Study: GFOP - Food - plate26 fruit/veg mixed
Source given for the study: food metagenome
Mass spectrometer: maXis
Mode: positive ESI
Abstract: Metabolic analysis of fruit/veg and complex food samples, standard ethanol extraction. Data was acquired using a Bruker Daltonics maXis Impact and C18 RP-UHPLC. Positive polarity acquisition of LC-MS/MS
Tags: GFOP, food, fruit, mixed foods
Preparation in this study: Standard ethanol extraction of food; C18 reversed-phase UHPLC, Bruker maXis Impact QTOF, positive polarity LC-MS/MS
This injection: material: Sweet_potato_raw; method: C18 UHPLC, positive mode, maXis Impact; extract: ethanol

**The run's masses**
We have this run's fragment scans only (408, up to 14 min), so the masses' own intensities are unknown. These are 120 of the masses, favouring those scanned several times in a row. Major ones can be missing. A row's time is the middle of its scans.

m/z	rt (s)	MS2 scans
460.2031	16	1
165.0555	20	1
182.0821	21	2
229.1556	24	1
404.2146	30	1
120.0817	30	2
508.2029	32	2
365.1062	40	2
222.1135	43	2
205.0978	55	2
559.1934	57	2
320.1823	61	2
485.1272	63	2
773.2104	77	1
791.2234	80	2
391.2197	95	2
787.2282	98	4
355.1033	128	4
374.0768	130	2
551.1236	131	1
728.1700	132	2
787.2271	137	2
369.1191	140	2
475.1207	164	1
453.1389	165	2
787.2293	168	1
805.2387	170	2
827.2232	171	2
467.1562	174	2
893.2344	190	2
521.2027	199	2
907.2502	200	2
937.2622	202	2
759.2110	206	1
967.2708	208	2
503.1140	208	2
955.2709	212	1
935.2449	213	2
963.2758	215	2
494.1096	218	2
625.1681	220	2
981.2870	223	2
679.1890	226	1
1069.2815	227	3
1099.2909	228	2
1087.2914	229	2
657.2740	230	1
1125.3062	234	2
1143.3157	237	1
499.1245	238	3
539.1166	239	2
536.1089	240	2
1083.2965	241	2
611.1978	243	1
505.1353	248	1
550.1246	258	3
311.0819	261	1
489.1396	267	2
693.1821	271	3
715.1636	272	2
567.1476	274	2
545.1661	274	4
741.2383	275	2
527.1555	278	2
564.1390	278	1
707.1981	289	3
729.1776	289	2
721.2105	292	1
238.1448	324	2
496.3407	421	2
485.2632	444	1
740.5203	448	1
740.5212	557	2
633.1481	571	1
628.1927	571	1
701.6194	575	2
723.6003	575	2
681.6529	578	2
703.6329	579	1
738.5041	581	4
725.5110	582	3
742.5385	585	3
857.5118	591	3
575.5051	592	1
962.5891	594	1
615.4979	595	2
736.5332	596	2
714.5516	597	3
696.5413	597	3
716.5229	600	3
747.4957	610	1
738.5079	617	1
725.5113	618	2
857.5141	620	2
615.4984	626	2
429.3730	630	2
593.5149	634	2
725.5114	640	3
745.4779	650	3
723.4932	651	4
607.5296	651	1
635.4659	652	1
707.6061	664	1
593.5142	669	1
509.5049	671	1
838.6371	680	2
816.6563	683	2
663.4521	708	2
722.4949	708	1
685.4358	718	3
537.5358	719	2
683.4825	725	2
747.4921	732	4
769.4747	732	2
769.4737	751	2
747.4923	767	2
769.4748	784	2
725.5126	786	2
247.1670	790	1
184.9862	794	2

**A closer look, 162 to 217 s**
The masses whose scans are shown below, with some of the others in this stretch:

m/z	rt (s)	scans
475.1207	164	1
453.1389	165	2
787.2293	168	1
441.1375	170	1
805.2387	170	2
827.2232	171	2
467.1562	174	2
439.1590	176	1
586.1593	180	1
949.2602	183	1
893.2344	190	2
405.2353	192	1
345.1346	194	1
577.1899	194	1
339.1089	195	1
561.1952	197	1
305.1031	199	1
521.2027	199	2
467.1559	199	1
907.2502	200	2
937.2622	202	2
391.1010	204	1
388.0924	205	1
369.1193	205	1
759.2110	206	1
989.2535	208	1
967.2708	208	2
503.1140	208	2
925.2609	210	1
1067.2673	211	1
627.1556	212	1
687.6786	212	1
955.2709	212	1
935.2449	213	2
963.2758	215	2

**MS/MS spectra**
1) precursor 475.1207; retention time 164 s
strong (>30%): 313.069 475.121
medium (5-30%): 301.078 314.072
Ion C21H24NaO11+, likely [M+Na]+ of C21H24O11; structure open. Another ion of the same compound would help confirm this. Estimated probability 0.93.

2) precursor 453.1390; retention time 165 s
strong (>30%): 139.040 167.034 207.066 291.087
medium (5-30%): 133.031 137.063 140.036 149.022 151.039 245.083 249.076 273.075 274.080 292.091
Comes out with scan 1, and the two masses fit one molecule, C21H24O11, as [M+Na]+ there and [M+H]+ here. That would make the ion C21H25O11+.

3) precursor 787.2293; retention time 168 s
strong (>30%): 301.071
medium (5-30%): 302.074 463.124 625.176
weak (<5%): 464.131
Mass differences fit C12H20O10 to 463.124. Ion C34H43O21+, likely [M+H]+ of C34H42O21; structure open. Estimated probability 0.74. Class: Flavonoids.

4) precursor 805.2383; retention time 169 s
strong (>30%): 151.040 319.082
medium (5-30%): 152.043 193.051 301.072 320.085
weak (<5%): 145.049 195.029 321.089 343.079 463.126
Ion C34H45O22+, likely [M+H]+ of C34H44O22; structure open. Estimated probability 0.98.

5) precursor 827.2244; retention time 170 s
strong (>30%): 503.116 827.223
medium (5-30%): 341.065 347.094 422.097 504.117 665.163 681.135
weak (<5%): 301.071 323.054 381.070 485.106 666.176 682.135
Comes out with scan 4, and the two masses fit one molecule, C34H44O22, as [M+H]+ there and [M+Na]+ here. That would make the ion C34H44NaO22+.

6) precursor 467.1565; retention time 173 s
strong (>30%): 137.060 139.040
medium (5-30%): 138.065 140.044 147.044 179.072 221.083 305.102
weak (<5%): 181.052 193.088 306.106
Level 3: related to the [M+H]+ ion of Catechin 3-O-glucose, OCC1OC(OC2Cc3c(O)cc(O)cc3OC2c2ccc(O)c(O)c2)C(O)C(O)C1O, with +CH2 (+14.0157 Da). So [M+H]+ of C22H26O11. Likely change: one more CH2 (methylated form or homolog). The scaffold is a hypothesis.

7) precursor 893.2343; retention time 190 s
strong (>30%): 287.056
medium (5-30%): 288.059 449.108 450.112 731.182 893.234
Tentatively Cyanidin-3-p-hydroxybenzoyl sophoroside-5-glucoside, O=C(OCC1OC(OC2C(Oc3cc4c(OC5OC(CO)C(O)C(O)C5O)cc(O)cc4[o+]c3-c3ccc(O)c(O)c3)OC(CO)C(O)C2O)C(O)C(O)C1O)c1ccc(O)cc1 or a related isomer (C40H45O23, [M]+). Estimated probability 0.51. Class: Flavonoids.
Candidates for C40H45O23 [M]+, with the chance of each: Cyanidin-3-p-hydroxybenzoyl sophoroside-5-glucoside, O=C(OCC1OC(OC2C(Oc3cc4c(OC5OC(CO)C(O)C(O)C5O)cc(O)cc4[o+]c3-c3ccc(O)c(O)c3)OC(CO)C(O)C2O)C(O)C(O)C1O)c1ccc(O)cc1: 41% | O=C(OCC1OC(Oc2cc3c(OC4OC(CO)C(O)C(O)C4O)cc(O)cc3[o+]c2-c2ccc(O)c(O)c2)C(OC2OC(CO)C(O)C(O)C2O)C(O)C1O)c1ccc(O)cc1: 23% | O=C(OCC1OC(Oc2cc(O)c3cc(OC4OC(CO)C(O)C(O)C4O)c(-c4ccc(O)c(O)c4)[o+]c3c2)C(O)C(O)C1O)c1ccc(OC2OC(CO)C(O)C(O)C2O)cc1: 11% | something else: 25%

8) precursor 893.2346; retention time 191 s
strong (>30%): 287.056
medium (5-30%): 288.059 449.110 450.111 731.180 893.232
Tentatively Cyanidin-3-p-hydroxybenzoyl sophoroside-5-glucoside, O=C(OCC1OC(OC2C(Oc3cc4c(OC5OC(CO)C(O)C(O)C5O)cc(O)cc4[o+]c3-c3ccc(O)c(O)c3)OC(CO)C(O)C2O)C(O)C(O)C1O)c1ccc(O)cc1 or a related isomer (C40H45O23, [M]+). Estimated probability 0.51. Class: Flavonoids.
Candidates for C40H45O23 [M]+, with the chance of each: Cyanidin-3-p-hydroxybenzoyl sophoroside-5-glucoside, O=C(OCC1OC(OC2C(Oc3cc4c(OC5OC(CO)C(O)C(O)C5O)cc(O)cc4[o+]c3-c3ccc(O)c(O)c3)OC(CO)C(O)C2O)C(O)C(O)C1O)c1ccc(O)cc1: 41% | O=C(OCC1OC(Oc2cc3c(OC4OC(CO)C(O)C(O)C4O)cc(O)cc3[o+]c2-c2ccc(O)c(O)c2)C(OC2OC(CO)C(O)C(O)C2O)C(O)C1O)c1ccc(O)cc1: 23% | O=C(OCC1OC(Oc2cc(O)c3cc(OC4OC(CO)C(O)C(O)C4O)c(-c4ccc(O)c(O)c4)[o+]c3c2)C(O)C(O)C1O)c1ccc(OC2OC(CO)C(O)C(O)C2O)cc1: 11% | something else: 25%

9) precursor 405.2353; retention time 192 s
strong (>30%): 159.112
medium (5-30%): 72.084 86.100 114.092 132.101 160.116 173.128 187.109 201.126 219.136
Ion C17H33N4O7+, likely [M+H]+ of C17H32N4O7; structure open. Estimated probability 0.99. Class: Polypeptides.
Candidates for C17H32N4O7 [M+H]+, with the chance of each: CC(C)CC(NC(=O)C(CO)NC(=O)C(NC(=O)C(N)CO)C(C)C)C(=O)O (in silico): 16% | CCC(C)C(NC(=O)C(CO)NC(=O)C(NC(=O)C(N)CO)C(C)C)C(=O)O (in silico): 6% | something else: 78%

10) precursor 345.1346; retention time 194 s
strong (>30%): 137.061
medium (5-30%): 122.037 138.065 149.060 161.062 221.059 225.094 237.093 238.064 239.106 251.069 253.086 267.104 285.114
Ion formula C19H21O6+; adduct and structure open. Estimated probability 0.99.

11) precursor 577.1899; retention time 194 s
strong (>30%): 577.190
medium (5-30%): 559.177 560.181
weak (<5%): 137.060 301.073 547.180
Mass differences fit CH2O to 547.180. Ranked ion formulas (unconfirmed): C35H29O8+, score 0.56. The first would be C35H28O8 as [M+H]+. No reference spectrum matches.

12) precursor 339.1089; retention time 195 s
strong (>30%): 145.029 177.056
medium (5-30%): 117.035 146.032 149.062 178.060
Ion formula C16H19O8+; adduct and structure open. Estimated probability 0.99. Class: Cinnamic acids and derivatives.

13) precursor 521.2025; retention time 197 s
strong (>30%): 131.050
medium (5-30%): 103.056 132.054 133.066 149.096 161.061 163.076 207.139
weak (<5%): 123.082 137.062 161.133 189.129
Ion formula C26H33O11+; adduct and structure open. Estimated probability 1.00.
Candidates for C26H32O11 [M+H]+, with the chance of each: Dehydrodiconiferyl alcohol 4-O-beta-D-glucopyranoside, COc1cc(C2Oc3c(OC)cc(C=CCO)cc3C2CO)ccc1OC1OC(CO)C(O)C(O)C1O: 18% | something else: 82%

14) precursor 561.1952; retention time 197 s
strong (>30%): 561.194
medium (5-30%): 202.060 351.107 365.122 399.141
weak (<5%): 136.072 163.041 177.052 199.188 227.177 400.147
Ion C26H34NaO12+, likely [M+Na]+ of C26H34O12; structure open. Estimated probability 0.96. Class: Lignan glycosides.
Candidates for C26H34O12 [M+Na]+, with the chance of each: Citrusin A, COc1cc(C=CCO)ccc1OC(CO)C(O)c1ccc(OC2OC(CO)C(O)C(O)C2O)c(OC)c1: 45% | COc1cc(C(O)C(COC2OC(CO)C(O)C(O)C2O)Oc2ccc(C=CCO)cc2OC)ccc1O: 4% | COc1ccc(C=CCO)cc1OC(CO)C(O)c1ccc(OC2OC(CO)C(O)C(O)C2O)c(OC)c1: 3% | something else: 48%

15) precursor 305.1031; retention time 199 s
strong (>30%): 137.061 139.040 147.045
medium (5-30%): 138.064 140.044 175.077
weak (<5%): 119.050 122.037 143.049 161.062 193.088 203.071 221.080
Ion formula C16H17O6+; adduct and structure open. Estimated probability 1.00. Class: Flavonoids.

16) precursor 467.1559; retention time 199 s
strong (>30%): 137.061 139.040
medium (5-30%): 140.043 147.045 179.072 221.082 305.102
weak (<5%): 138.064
Level 3: related to the [M+H]+ ion of Catechin 3-O-glucose, OCC1OC(OC2Cc3c(O)cc(O)cc3OC2c2ccc(O)c(O)c2)C(O)C(O)C1O, with +CH2 (+14.0157 Da). That gives C22H26O11 ([M+H]+). Probably one more CH2 (methylated form or homolog); the site is not known. Treat the relationship as a lead only.

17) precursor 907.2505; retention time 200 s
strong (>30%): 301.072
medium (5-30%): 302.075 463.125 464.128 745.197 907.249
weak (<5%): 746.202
Ion C41H47O23+, likely [M]+ of C41H47O23; structure open. Estimated probability 0.86. Class: Flavonoids.
Candidates for C41H47O23 [M]+, with the chance of each: Peonidin 3-p-hydroxybenzoyl sophoroside-5-glucoside, COc1cc(-c2[o+]c3cc(O)cc(OC4OC(CO)C(O)C(O)C4O)c3cc2OC2OC(COC(=O)c3ccc(O)cc3)C(O)C(O)C2OC2OC(CO)C(O)C(O)C2O)ccc1O: 19% | something else: 81%

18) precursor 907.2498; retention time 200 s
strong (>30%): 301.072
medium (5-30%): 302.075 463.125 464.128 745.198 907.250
Ion C41H47O23+, likely [M]+ of C41H47O23; structure open. Estimated probability 0.86. Class: Flavonoids.
Candidates for C41H47O23 [M]+, with the chance of each: Peonidin 3-p-hydroxybenzoyl sophoroside-5-glucoside, COc1cc(-c2[o+]c3cc(O)cc(OC4OC(CO)C(O)C(O)C4O)c3cc2OC2OC(COC(=O)c3ccc(O)cc3)C(O)C(O)C2OC2OC(CO)C(O)C(O)C2O)ccc1O: 19% | something else: 81%

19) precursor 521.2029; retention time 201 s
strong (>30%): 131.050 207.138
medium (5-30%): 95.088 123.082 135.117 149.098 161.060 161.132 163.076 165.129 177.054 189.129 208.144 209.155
Ion formula C26H33O11+; adduct and structure open. Estimated probability 1.00.
Candidates for C26H32O11 [M+H]+, with the chance of each: Dehydrodiconiferyl alcohol 4-O-beta-D-glucopyranoside, COc1cc(C2Oc3c(OC)cc(C=CCO)cc3C2CO)ccc1OC1OC(CO)C(O)C(O)C1O: 18% | something else: 82%

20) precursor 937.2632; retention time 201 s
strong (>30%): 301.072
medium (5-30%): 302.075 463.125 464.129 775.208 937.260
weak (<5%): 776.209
Ion C42H49O24+, likely [M]+ of C42H49O24; structure open. Estimated probability 0.71.

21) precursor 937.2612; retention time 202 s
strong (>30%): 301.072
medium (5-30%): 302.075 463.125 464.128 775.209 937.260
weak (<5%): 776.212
Ion C42H49O24+, likely [M]+ of C42H49O24; structure open. Estimated probability 0.71.

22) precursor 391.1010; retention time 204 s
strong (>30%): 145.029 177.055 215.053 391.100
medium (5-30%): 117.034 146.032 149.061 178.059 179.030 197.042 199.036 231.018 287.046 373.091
Tentative: 3-O-Feruloylquinic acid (C17H20O9, [M+Na]+), COc1cc(C=CC(=O)OC2CC(O)(C(=O)O)CC(O)C2O)ccc1O, or a close isomer. The isomer 4-Feruloylquinic acid (COc1cc(C=CC(=O)OC2C(O)CC(O)(C(=O)O)CC2O)ccc1O) fits about as well. Compound class: Organic oxygen compounds / Organooxygen compounds.

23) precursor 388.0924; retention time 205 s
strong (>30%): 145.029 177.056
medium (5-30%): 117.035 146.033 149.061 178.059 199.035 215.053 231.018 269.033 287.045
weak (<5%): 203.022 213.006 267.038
Ranked ion formulas (unconfirmed): C14H19N3O8P+, score 0.31. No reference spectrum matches.

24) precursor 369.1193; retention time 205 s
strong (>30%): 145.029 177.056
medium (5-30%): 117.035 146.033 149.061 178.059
Comes out with scan 22, and the two masses fit one molecule, C17H20O9, as [M+Na]+ there and [M+H]+ here. 3-O-Feruloylquinic acid, COc1cc(C=CC(=O)OC2CC(O)(C(=O)O)CC(O)C2O)ccc1O or a close isomer (C17H20O9, [M+H]+). Estimated probability 0.95. Class: Organooxygen compounds.
Candidates for C17H20O9 [M+H]+, with the chance of each: 3-O-Feruloylquinic acid, COc1cc(C=CC(=O)OC2CC(O)(C(=O)O)CC(O)C2O)ccc1O: 45% | COc1ccc(C=CC(=O)OC2CC(O)(C(=O)O)CC(O)C2O)cc1O: 8% | 4-Feruloylquinic acid, COc1cc(C=CC(=O)OC2C(O)CC(O)(C(=O)O)CC2O)ccc1O: 4% | something else: 43%

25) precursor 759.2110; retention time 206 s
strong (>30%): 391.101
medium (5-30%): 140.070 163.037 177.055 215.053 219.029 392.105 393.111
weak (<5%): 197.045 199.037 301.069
Comes out with scan 24, and the two masses fit one molecule, C17H20O9, as [M+H]+ there and [2M+Na]+ here. That would make the ion C34H40NaO18+.

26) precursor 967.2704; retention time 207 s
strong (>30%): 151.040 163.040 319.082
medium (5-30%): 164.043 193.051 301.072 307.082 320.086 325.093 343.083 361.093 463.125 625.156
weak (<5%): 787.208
Tentative composition C43H51O25+. Estimated probability 0.89.

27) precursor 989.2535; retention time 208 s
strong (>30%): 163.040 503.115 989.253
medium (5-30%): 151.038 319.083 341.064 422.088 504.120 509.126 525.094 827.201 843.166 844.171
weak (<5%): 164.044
Mass differences fit C6H10O5 to 827.201. Tentative composition C43H50NaO25+. Another ion of the same compound would help confirm this. Estimated probability 0.86.

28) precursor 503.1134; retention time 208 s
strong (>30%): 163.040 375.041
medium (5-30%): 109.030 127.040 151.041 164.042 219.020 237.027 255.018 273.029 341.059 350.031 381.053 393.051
Mass differences fit C6H10O5 to 341.059. No formula scored well. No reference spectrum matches.

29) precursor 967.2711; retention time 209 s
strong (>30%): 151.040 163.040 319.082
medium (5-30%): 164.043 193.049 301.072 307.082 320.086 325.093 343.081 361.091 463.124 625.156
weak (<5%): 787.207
Tentative composition C43H51O25+. Estimated probability 0.89.

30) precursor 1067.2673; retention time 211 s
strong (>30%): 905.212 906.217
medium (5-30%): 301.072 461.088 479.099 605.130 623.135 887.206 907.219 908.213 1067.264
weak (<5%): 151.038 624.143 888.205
Mass differences fit C6H10O5 to 905.212, C6H12O6 to 887.206. No formula scored well. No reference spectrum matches.

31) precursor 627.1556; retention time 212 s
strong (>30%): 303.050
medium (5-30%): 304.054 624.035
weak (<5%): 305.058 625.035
Ion formula C27H31O17+; adduct and structure open. Estimated probability 0.99. Class: Flavonoids.
Candidates, with the chance of each: Delphinidin 3,5-diglucoside, OCC1OC(Oc2cc3c(OC4OC(CO)C(O)C(O)C4O)cc(O)cc3[o+]c2-c2cc(O)c(O)c(O)c2)C(O)C(O)C1O as [M]+: 18% | q-Gal-glu, O=c1c(OC2OC(CO)C(O)C(O)C2O)c(-c2ccc(O)c(O)c2)oc2cc(OC3OC(CO)C(O)C(O)C3O)cc(O)c12 as [M+H]+: 8% | something else: 74%

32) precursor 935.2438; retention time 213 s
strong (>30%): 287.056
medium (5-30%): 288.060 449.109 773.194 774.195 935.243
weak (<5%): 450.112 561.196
Mass differences fit C6H10O5 to 773.194. Tentatively Cyanidin 3-(caffeoyl-sophoroside) 5-glucoside, O=C(C=Cc1ccc(O)c(O)c1)OCC1OC(OC2C(Oc3cc4c(OC5OC(CO)C(O)C(O)C5O)cc(O)cc4[o+]c3-c3ccc(O)c(O)c3)OC(CO)C(O)C2O)C(O)C(O)C1O or a related isomer (C42H47O24, [M]+). Estimated probability 0.52. Class: Flavonoids.
Candidates for C42H47O24 [M]+, with the chance of each: Cyanidin 3-(caffeoyl-sophoroside) 5-glucoside, O=C(C=Cc1ccc(O)c(O)c1)OCC1OC(OC2C(Oc3cc4c(OC5OC(CO)C(O)C(O)C5O)cc(O)cc4[o+]c3-c3ccc(O)c(O)c3)OC(CO)C(O)C2O)C(O)C(O)C1O: 28% | Cyanidin 3-(6''-caffeylsophoroside)-5-glucoside, O=C(C=Cc1ccc(O)c(O)c1)OCC1OC(Oc2cc3c(OC4OC(CO)C(O)C(O)C4O)cc(O)cc3[o+]c2-c2ccc(O)c(O)c2)C(OC2OC(CO)C(O)C(O)C2O)C(O)C1O: 27% | something else: 45%

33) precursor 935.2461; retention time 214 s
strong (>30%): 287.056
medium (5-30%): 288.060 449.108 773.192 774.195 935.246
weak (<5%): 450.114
Mass differences fit C6H10O5 to 773.192. Tentatively Cyanidin 3-(caffeoyl-sophoroside) 5-glucoside, O=C(C=Cc1ccc(O)c(O)c1)OCC1OC(OC2C(Oc3cc4c(OC5OC(CO)C(O)C(O)C5O)cc(O)cc4[o+]c3-c3ccc(O)c(O)c3)OC(CO)C(O)C2O)C(O)C(O)C1O or a related isomer (C42H47O24, [M]+). Estimated probability 0.52. Class: Flavonoids.
Candidates for C42H47O24 [M]+, with the chance of each: Cyanidin 3-(caffeoyl-sophoroside) 5-glucoside, O=C(C=Cc1ccc(O)c(O)c1)OCC1OC(OC2C(Oc3cc4c(OC5OC(CO)C(O)C(O)C5O)cc(O)cc4[o+]c3-c3ccc(O)c(O)c3)OC(CO)C(O)C2O)C(O)C(O)C1O: 28% | Cyanidin 3-(6''-caffeylsophoroside)-5-glucoside, O=C(C=Cc1ccc(O)c(O)c1)OCC1OC(Oc2cc3c(OC4OC(CO)C(O)C(O)C4O)cc(O)cc3[o+]c2-c2ccc(O)c(O)c2)C(OC2OC(CO)C(O)C(O)C2O)C(O)C1O: 27% | something else: 45%

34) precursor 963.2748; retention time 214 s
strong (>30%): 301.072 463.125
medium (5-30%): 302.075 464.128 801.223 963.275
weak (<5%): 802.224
Tentatively COc1cc(C=CC(=O)OC2C(O)C(COC3OC(C)C(O)C(O)C3O)OC(Oc3cc4c(OC5OC(CO)C(O)C(O)C5O)cc(O)cc4[o+]c3-c3cc(O)c(O)c(OC)c3)C2O)ccc1O or a related isomer (C44H51O24, [M]+). Estimated probability 0.52. Class: Flavonoids.

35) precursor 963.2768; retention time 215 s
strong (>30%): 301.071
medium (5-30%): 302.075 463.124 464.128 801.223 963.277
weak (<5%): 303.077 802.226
Tentatively COc1cc(C=CC(=O)OC2C(O)C(COC3OC(C)C(O)C(O)C3O)OC(Oc3cc4c(OC5OC(CO)C(O)C(O)C5O)cc(O)cc4[o+]c3-c3cc(O)c(O)c(OC)c3)C2O)ccc1O or a related isomer (C44H51O24, [M]+). Estimated probability 0.52. Class: Flavonoids.

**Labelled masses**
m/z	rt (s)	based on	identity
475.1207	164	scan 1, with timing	probably [M+Na]+ of the molecule that gives 453.1389 (C21H24O11)
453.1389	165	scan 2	probably C21H24O11 [M+H]+
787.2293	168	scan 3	probably C34H42O21 [M+H]+
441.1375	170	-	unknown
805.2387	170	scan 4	probably C34H44O22 [M+H]+
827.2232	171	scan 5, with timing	probably [M+Na]+ of the molecule that gives 805.2387 (C34H44O22)
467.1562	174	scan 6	probably C22H26O11 [M+H]+
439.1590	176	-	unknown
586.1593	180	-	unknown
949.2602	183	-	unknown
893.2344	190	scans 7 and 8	tentatively Cyanidin-3-p-hydroxybenzoyl sophoroside-5-glucoside or an isomer, C40H45O23 [M]+
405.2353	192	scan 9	probably C17H32N4O7 [M+H]+
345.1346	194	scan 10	C19H21O6+
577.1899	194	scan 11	unknown
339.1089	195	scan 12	C16H19O8+
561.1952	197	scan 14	probably C26H34O12 [M+Na]+
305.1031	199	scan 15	C16H17O6+
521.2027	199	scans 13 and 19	C26H33O11+
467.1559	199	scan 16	probably C22H26O11 [M+H]+
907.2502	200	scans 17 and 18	probably C41H47O23 [M]+
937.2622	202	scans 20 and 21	probably C42H49O24 [M]+
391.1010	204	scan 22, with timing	probably [M+Na]+ of the molecule that gives 369.1193 (3-O-Feruloylquinic acid or an isomer)
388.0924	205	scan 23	unknown
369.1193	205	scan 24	3-O-Feruloylquinic acid or an isomer, C17H20O9 [M+H]+
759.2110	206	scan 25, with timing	probably [2M+Na]+ of the molecule that gives 369.1193 (3-O-Feruloylquinic acid or an isomer)
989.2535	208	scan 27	tentatively C43H50NaO25+
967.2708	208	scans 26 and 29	tentatively C43H51O25+
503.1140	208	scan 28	unknown
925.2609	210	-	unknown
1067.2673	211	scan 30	unknown
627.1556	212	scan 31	C27H31O17+
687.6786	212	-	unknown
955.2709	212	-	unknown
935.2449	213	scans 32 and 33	tentatively Cyanidin 3-(caffeoyl-sophoroside) 5-glucoside or an isomer, C42H47O24 [M]+
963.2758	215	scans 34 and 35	tentatively COc1cc(C=CC(=O)OC2C(O)C(COC3OC(C)C(O)C(O)C3O)OC(Oc3cc4c(OC5OC(CO)C(O)C(O)C5O)cc(O)cc4[o+]c3-c3cc(O)c(O)c(OC)c3)C2O)ccc1O or an isomer, C44H51O24 [M]+

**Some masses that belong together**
- At 165 s, 2 masses probably come from one molecule, C21H24O11: 453.1389 [M+H]+ and 475.1207 [M+Na]+.
- At 170 s, 2 masses probably come from one molecule, C34H44O22: 805.2387 [M+H]+ and 827.2232 [M+Na]+.
- At 205 s, 3 masses probably come from one molecule, 3-O-Feruloylquinic acid or an isomer (C17H20O9): 369.1193 [M+H]+, 391.1010 [M+Na]+ and 759.2110 [2M+Na]+.